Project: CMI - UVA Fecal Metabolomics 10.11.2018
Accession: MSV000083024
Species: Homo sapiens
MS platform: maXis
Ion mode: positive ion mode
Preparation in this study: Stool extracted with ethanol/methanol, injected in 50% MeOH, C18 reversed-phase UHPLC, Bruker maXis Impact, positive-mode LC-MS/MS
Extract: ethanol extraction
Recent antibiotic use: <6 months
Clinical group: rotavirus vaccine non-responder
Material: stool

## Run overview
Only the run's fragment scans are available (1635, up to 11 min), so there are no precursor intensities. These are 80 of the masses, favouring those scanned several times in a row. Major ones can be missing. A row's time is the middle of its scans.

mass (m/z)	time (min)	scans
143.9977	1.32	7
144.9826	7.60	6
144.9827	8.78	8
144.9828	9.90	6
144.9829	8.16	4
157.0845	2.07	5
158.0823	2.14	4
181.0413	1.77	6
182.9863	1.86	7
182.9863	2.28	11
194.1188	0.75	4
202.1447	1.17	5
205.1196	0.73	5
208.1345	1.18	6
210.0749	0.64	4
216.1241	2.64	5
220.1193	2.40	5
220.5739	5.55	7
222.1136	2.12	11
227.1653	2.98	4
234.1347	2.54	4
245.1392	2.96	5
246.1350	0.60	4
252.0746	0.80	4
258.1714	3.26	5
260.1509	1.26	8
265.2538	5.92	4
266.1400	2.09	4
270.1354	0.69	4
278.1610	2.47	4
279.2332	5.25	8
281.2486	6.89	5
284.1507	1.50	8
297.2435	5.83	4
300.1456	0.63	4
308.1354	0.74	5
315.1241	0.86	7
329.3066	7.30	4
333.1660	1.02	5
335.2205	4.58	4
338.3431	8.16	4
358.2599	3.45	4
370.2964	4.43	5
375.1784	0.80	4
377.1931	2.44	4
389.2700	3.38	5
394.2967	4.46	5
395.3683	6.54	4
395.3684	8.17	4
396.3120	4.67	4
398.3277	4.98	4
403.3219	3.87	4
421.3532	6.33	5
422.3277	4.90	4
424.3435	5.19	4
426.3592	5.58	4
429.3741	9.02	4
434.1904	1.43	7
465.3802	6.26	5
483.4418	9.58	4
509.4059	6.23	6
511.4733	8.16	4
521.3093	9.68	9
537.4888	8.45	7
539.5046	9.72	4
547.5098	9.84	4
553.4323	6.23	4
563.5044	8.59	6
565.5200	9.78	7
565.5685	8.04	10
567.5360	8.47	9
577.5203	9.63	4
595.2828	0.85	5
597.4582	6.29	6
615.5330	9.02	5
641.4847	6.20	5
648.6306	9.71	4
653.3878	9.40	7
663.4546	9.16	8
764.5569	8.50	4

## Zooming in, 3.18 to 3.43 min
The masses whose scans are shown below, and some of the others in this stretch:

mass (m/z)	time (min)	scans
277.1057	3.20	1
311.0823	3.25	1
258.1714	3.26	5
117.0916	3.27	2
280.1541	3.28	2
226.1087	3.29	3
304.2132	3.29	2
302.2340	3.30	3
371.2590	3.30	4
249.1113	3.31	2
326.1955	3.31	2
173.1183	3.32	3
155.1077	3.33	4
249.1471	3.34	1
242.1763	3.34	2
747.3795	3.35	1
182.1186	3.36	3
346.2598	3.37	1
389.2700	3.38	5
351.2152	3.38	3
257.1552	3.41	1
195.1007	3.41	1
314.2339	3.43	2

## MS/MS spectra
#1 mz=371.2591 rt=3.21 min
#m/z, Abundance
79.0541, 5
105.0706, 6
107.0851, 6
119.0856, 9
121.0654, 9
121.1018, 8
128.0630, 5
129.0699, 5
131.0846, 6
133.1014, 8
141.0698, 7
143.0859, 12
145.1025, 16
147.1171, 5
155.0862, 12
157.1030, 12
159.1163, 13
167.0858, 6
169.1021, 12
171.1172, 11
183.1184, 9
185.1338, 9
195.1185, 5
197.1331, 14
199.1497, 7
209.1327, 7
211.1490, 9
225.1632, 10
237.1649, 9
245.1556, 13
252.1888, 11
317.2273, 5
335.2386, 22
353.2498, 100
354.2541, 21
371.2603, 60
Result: Ion formula C24H35O3+; adduct and structure open.
Fragment ions:
- 79.0541: C6H7+
- 105.0706: C8H9+
- 107.0851: C8H11+
- 119.0856: C9H11+
- 121.0654: C8H9O+
- 121.1018: C9H13+
- 129.0699: C10H9+
- 133.1014: C10H13+
- 141.0698: C11H9+
- 143.0859: C11H11+
- 145.1025: C11H13+
- 147.1171: C11H15+
- 155.0862: C12H11+
- 167.0858: C13H11+
- 169.1021: C13H13+
- 171.1172: C13H15+
- 183.1184: C14H15+
- 185.1338: C14H17+
- 195.1185: C15H15+
- 197.1331: C15H17+
- 199.1497: C15H19+
- 209.1327: C16H17+
- 211.1490: C16H19+
- 225.1632: C17H21+
- 237.1649: C18H21+
- 245.1556: C16H21O2+
- 252.1888: C19H24+•
- 317.2273: C24H29+ (loss of 3 H2O)
- 335.2386: C24H31O+ (loss of 2 H2O)
- 353.2498: C24H33O2+ (loss of H2O)
- 371.2603: precursor

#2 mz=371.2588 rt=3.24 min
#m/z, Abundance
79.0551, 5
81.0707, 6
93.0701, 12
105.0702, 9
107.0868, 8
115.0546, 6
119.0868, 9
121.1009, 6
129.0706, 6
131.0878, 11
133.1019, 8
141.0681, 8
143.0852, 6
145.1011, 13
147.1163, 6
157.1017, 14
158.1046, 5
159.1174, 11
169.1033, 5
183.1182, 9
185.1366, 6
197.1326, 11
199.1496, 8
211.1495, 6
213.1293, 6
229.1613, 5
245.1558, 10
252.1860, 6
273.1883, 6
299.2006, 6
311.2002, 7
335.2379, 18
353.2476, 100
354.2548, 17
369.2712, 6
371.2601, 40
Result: Level 3: related to the [M+H-2H2O]+ ion of Cygnocholic acid, CC(CCC(=O)O)C1CC(O)C2C3C(O)CC4CC(O)CCC4(C)C3CCC12C, with -H2 (-2.0157 Da). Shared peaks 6, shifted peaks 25. That gives C24H35O3+. The scaffold is a hypothesis.
Fragment ions:
- 93.0701: C7H9+
- 105.0702: C8H9+
- 107.0868: C8H11+
- 119.0868: C9H11+
- 121.1009: C9H13+
- 129.0706: C10H9+
- 133.1019: C10H13+
- 143.0852: C11H11+
- 145.1011: C11H13+
- 157.1017: C12H13+
- 159.1174: C12H15+
- 183.1182: C14H15+
- 197.1326: C15H17+
- 199.1496: C15H19+
- 211.1495: C16H19+
- 245.1558: C16H21O2+
- 299.2006: C20H27O2+ (loss of C4H8O)
- 311.2002: C21H27O2+ (loss of C3H8O)
- 335.2379: C24H31O+ (loss of 2 H2O)
- 353.2476: C24H33O2+ (loss of H2O)
- 354.2548: C24H34O2+•
- 371.2601: precursor

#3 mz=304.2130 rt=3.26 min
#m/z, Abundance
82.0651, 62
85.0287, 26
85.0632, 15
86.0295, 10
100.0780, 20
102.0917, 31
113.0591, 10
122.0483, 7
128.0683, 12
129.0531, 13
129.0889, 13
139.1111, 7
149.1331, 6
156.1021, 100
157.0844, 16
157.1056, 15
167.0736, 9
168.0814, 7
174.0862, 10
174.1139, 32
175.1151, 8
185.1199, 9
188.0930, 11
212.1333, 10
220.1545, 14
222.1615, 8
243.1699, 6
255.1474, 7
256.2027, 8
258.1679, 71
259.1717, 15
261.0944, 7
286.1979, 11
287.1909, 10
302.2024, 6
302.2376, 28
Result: Likely formula C15H29NO5 ([M+H]+, ion C15H30NO5+).
Fragment ions:
- 82.0651: C5H8N+
- 85.0287: C4H5O2+
- 102.0917: C5H12NO+
- 113.0591: C6H9O2+
- 149.1331: C11H17+
- 156.1021: C8H14NO2+
- 174.1139: C8H16NO3+
- 188.0930: C8H14NO4+
- 220.1545: C10H22NO4+ (loss of C5H8O)

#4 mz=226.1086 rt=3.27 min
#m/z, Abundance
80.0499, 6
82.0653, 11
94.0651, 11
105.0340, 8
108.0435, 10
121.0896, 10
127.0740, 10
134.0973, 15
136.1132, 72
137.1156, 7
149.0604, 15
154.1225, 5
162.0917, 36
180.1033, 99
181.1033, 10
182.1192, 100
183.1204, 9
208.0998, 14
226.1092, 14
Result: Likely formula C11H15NO4 ([M+H]+, ion C11H16NO4+).
Fragment ions:
- 80.0499: C5H6N+
- 82.0653: C5H8N+
- 94.0651: C6H8N+
- 105.0340: C7H5O+
- 121.0896: C8H11N+•
- 134.0973: C9H12N+ (loss of C2H4O4)
- 136.1132: C9H14N+ (loss of C2H2O4)
- 149.0604: C9H9O2+ (loss of C2H7NO2)
- 154.1225: C9H16NO+ (loss of C2O3)
- 162.0917: C10H12NO+ (loss of CH2O2 + H2O)
- 180.1033: C10H14NO2+ (loss of CH2O2)
- 182.1192: C10H16NO2+ (loss of CO2)
- 226.1092: precursor

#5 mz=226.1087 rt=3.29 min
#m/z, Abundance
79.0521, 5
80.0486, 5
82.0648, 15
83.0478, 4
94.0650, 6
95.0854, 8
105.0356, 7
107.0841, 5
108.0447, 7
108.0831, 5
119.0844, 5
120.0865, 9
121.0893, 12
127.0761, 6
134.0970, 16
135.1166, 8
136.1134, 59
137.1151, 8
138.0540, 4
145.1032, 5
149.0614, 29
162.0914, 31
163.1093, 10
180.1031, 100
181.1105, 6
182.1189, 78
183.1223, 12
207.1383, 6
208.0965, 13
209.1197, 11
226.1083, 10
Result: Likely formula C11H15NO4 ([M+H]+, ion C11H16NO4+).
Fragment ions:
- 82.0648: C5H8N+
- 94.0650: C6H8N+
- 95.0854: C7H11+
- 108.0447: C6H6NO+
- 121.0893: C8H11N+•
- 127.0761: C7H11O2+ (loss of C4H5NO2)
- 134.0970: C9H12N+ (loss of C2H4O4)
- 135.1166: C10H15+ (loss of CHNO4)
- 136.1134: C9H14N+ (loss of C2H2O4)
- 162.0914: C10H12NO+ (loss of CH2O2 + H2O)
- 180.1031: C10H14NO2+ (loss of CH2O2)
- 182.1189: C10H16NO2+ (loss of CO2)
- 208.0965: C11H14NO3+ (loss of H2O)
- 226.1083: precursor

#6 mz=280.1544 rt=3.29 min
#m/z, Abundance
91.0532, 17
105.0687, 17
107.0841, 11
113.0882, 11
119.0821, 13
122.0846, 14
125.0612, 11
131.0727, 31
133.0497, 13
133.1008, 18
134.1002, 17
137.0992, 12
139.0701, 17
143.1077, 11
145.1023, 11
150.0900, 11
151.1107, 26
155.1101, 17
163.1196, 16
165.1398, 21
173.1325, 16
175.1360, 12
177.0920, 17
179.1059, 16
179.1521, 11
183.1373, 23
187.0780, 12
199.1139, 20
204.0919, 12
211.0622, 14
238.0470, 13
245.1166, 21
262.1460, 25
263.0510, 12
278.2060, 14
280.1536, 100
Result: Ion formula probably C13H23NNaO4+. This ion alone may not settle the call.

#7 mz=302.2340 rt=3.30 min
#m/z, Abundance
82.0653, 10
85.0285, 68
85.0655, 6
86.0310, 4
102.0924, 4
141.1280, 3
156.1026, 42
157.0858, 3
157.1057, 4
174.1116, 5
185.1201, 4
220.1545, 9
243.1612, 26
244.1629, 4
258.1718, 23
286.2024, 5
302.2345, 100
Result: Likely formula C16H31NO4 ([M+H]+, ion C16H32NO4+).
Fragment ions:
- 82.0653: C5H8N+
- 85.0285: C4H5O2+
- 85.0655: C5H9O+
- 102.0924: C5H12NO+
- 141.1280: C9H17O+
- 156.1026: C8H14NO2+
- 157.0858: C8H13O3+
- 220.1545: C10H22NO4+ (loss of C6H10)
- 243.1612: C13H23O4+ (loss of C3H9N)
- 258.1718: C13H24NO4+ (loss of C3H8)
- 286.2024: C15H28NO4+ (loss of CH4)
- 302.2345: precursor

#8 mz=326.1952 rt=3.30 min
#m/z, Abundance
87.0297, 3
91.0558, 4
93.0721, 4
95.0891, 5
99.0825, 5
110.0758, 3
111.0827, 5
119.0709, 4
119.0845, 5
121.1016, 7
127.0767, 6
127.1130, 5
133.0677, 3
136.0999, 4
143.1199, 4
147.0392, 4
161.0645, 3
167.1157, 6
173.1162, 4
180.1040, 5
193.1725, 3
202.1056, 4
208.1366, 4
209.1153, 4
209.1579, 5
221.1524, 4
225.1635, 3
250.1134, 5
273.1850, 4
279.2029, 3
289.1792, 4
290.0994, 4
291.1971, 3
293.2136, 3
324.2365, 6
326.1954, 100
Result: Elutes with scan 3, and together they fit one molecule, C15H29NO5, as [M+H]+ there and [M+Na]+ here. The ion is then C15H29NNaO5+.

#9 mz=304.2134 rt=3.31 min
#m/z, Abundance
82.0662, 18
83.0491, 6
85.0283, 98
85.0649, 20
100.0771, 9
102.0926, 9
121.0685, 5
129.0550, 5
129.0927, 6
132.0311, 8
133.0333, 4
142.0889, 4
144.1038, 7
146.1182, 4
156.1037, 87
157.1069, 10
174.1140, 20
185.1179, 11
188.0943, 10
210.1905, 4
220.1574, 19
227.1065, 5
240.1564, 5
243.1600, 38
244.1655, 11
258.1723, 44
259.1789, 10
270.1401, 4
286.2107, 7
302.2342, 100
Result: Level 3: CAR 8:0;O | C15H29NO5 | [M+H]+. Only the carbons, unsaturation and extra oxygens of the chain are known.
Fragment ions:
- 82.0662: C5H8N+
- 83.0491: C5H7O+
- 85.0283: C4H5O2+
- 85.0649: C5H9O+
- 102.0926: C5H12NO+
- 129.0550: C6H9O3+
- 146.1182: C7H16NO2+
- 174.1140: C8H16NO3+
- 185.1179: C10H17O3+
- 243.1600: C13H23O4+ (loss of C2H7NO)
- 258.1723: C13H24NO4+ (loss of C2H6O)

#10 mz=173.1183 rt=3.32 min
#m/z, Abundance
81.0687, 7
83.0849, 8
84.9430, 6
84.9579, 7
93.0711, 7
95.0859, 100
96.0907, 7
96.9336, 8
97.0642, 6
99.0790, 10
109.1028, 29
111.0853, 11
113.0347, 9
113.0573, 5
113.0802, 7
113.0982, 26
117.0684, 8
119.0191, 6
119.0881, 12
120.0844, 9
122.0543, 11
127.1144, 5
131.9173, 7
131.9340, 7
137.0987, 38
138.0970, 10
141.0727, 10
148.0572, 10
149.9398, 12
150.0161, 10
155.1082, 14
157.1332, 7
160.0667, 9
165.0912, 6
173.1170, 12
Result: Ion formula C9H17O3+; adduct and structure open.

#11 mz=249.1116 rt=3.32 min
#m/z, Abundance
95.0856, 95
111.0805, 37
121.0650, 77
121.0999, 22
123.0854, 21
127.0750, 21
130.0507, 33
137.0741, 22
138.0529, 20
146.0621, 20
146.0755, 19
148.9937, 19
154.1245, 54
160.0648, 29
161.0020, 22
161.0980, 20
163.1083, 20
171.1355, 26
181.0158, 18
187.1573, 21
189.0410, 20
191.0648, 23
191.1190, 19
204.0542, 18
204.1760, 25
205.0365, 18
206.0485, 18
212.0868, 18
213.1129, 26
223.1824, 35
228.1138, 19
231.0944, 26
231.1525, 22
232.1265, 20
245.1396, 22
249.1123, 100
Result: Ion formula probably C12H18NaO4+. This scan alone may not settle the call.

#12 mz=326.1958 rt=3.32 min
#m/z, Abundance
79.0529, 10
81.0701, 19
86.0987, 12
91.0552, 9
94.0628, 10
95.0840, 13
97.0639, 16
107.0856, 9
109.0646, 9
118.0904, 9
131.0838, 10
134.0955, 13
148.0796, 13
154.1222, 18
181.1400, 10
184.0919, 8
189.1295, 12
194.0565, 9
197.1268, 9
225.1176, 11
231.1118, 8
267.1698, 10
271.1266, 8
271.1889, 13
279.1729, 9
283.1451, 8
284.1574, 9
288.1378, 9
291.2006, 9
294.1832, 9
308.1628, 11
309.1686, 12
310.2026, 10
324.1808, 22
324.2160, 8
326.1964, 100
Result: Elutes with scan 9, and together they fit one molecule, C15H29NO5, as [M+H]+ there and [M+Na]+ here. That would make the ion C15H29NNaO5+.

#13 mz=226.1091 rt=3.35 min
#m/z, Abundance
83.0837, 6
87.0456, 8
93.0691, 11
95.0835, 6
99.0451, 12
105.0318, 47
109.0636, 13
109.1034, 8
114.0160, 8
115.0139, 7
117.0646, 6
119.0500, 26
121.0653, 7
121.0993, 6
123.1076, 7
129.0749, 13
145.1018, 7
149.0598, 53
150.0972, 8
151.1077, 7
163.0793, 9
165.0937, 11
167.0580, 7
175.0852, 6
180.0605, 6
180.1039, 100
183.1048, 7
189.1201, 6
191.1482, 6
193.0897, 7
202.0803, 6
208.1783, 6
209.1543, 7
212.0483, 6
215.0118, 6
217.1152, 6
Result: Ion formula probably C11H16NO4+. This scan alone may not settle the call.

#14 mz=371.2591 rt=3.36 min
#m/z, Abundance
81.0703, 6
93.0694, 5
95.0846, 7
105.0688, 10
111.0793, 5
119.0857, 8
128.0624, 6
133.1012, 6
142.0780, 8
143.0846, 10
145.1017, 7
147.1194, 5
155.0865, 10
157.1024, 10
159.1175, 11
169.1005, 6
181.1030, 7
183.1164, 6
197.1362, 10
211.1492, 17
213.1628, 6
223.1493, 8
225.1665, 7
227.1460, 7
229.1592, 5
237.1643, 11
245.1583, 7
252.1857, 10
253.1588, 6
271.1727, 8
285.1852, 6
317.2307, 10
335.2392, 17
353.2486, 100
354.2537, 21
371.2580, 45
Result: Ion formula C24H35O3+; adduct and structure open.
Fragment ions:
- 81.0703: C6H9+
- 93.0694: C7H9+
- 119.0857: C9H11+
- 133.1012: C10H13+
- 145.1017: C11H13+
- 155.0865: C12H11+
- 157.1024: C12H13+
- 159.1175: C12H15+
- 183.1164: C14H15+
- 211.1492: C16H19+
- 223.1493: C17H19+
- 229.1592: C16H21O+
- 237.1643: C18H21+
- 253.1588: C18H21O+
- 285.1852: C19H25O2+ (loss of C5H10O)
- 335.2392: C24H31O+ (loss of 2 H2O)
- 353.2486: C24H33O2+ (loss of H2O)
- 371.2580: precursor

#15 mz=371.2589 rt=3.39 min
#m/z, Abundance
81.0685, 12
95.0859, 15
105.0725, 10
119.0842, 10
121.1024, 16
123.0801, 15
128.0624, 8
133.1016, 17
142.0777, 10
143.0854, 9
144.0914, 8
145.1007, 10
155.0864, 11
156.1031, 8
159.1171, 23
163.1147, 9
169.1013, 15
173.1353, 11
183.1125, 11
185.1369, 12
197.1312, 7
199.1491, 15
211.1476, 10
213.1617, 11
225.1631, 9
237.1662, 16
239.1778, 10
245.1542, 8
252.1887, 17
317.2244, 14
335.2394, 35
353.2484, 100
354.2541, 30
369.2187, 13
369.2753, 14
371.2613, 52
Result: Ion formula C24H35O3+; adduct and structure open.
Fragment ions:
- 95.0859: C7H11+
- 121.1024: C9H13+
- 123.0801: C8H11O+
- 133.1016: C10H13+
- 143.0854: C11H11+
- 145.1007: C11H13+
- 155.0864: C12H11+
- 159.1171: C12H15+
- 169.1013: C13H13+
- 199.1491: C15H19+
- 211.1476: C16H19+
- 245.1542: C16H21O2+
- 252.1887: C19H24+•
- 335.2394: C24H31O+ (loss of 2 H2O)
- 353.2484: C24H33O2+ (loss of H2O)
- 371.2613: precursor

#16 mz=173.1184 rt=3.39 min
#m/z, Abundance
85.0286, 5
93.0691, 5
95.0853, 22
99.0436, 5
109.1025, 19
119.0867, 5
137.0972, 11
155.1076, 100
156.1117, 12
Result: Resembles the [M+H]+ spectrum of delta-Decalactone (CCCCCC1CCCC(=O)O1, m/z 171.1380); the precursor differs by +O -CH2. (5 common, 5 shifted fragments) Formula C9H16O3, [M+H]+. The scaffold is a hypothesis.
Fragment ions:
- 95.0853: C7H11+ (loss of C2H6O3)
- 99.0436: C5H7O2+ (loss of C4H10O)
- 109.1025: C8H13+ (loss of CH2O2 + H2O)
- 137.0972: C9H13O+ (loss of 2 H2O)
- 155.1076: C9H15O2+ (loss of H2O)

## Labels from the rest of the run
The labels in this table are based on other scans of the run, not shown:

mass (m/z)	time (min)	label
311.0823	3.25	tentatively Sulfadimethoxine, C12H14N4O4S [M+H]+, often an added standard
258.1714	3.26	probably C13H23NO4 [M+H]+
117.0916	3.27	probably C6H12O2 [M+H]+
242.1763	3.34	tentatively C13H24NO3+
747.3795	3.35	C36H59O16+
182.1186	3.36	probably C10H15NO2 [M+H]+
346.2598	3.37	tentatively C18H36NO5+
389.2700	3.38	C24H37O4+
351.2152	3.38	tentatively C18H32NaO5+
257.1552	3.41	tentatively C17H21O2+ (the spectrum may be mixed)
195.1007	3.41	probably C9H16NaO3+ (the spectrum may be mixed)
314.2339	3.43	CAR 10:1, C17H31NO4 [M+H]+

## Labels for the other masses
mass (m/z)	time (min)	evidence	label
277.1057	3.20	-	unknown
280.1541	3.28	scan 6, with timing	probably [M+Na]+ of the molecule that gives 258.1714 (C13H23NO4)
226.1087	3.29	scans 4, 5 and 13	probably C11H15NO4 [M+H]+
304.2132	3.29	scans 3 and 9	CAR 8:0;O, C15H29NO5 [M+H]+
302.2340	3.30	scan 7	probably C16H31NO4 [M+H]+
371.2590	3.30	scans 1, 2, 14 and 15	C24H35O3+
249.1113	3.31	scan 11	tentatively C12H18NaO4+
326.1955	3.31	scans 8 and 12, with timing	probably [M+Na]+ of the molecule that gives 304.2132 (CAR 8:0;O)
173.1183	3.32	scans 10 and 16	probably C9H16O3 [M+H]+
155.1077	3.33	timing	probably [M+H-H2O]+ of the molecule that gives 173.1183 (C9H16O3)
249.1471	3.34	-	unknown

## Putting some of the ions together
- At 3.26 min, 2 masses probably come from one molecule, C13H23NO4: 258.1714 [M+H]+ and 280.1541 [M+Na]+.
- At 3.29 min, 2 masses probably come from one molecule, CAR 8:0;O (C15H29NO5): 304.2132 [M+H]+ and 326.1955 [M+Na]+.
- At 3.32 min, 2 masses probably come from one molecule, C9H16O3: 173.1183 [M+H]+ and 155.1077 [M+H-H2O]+.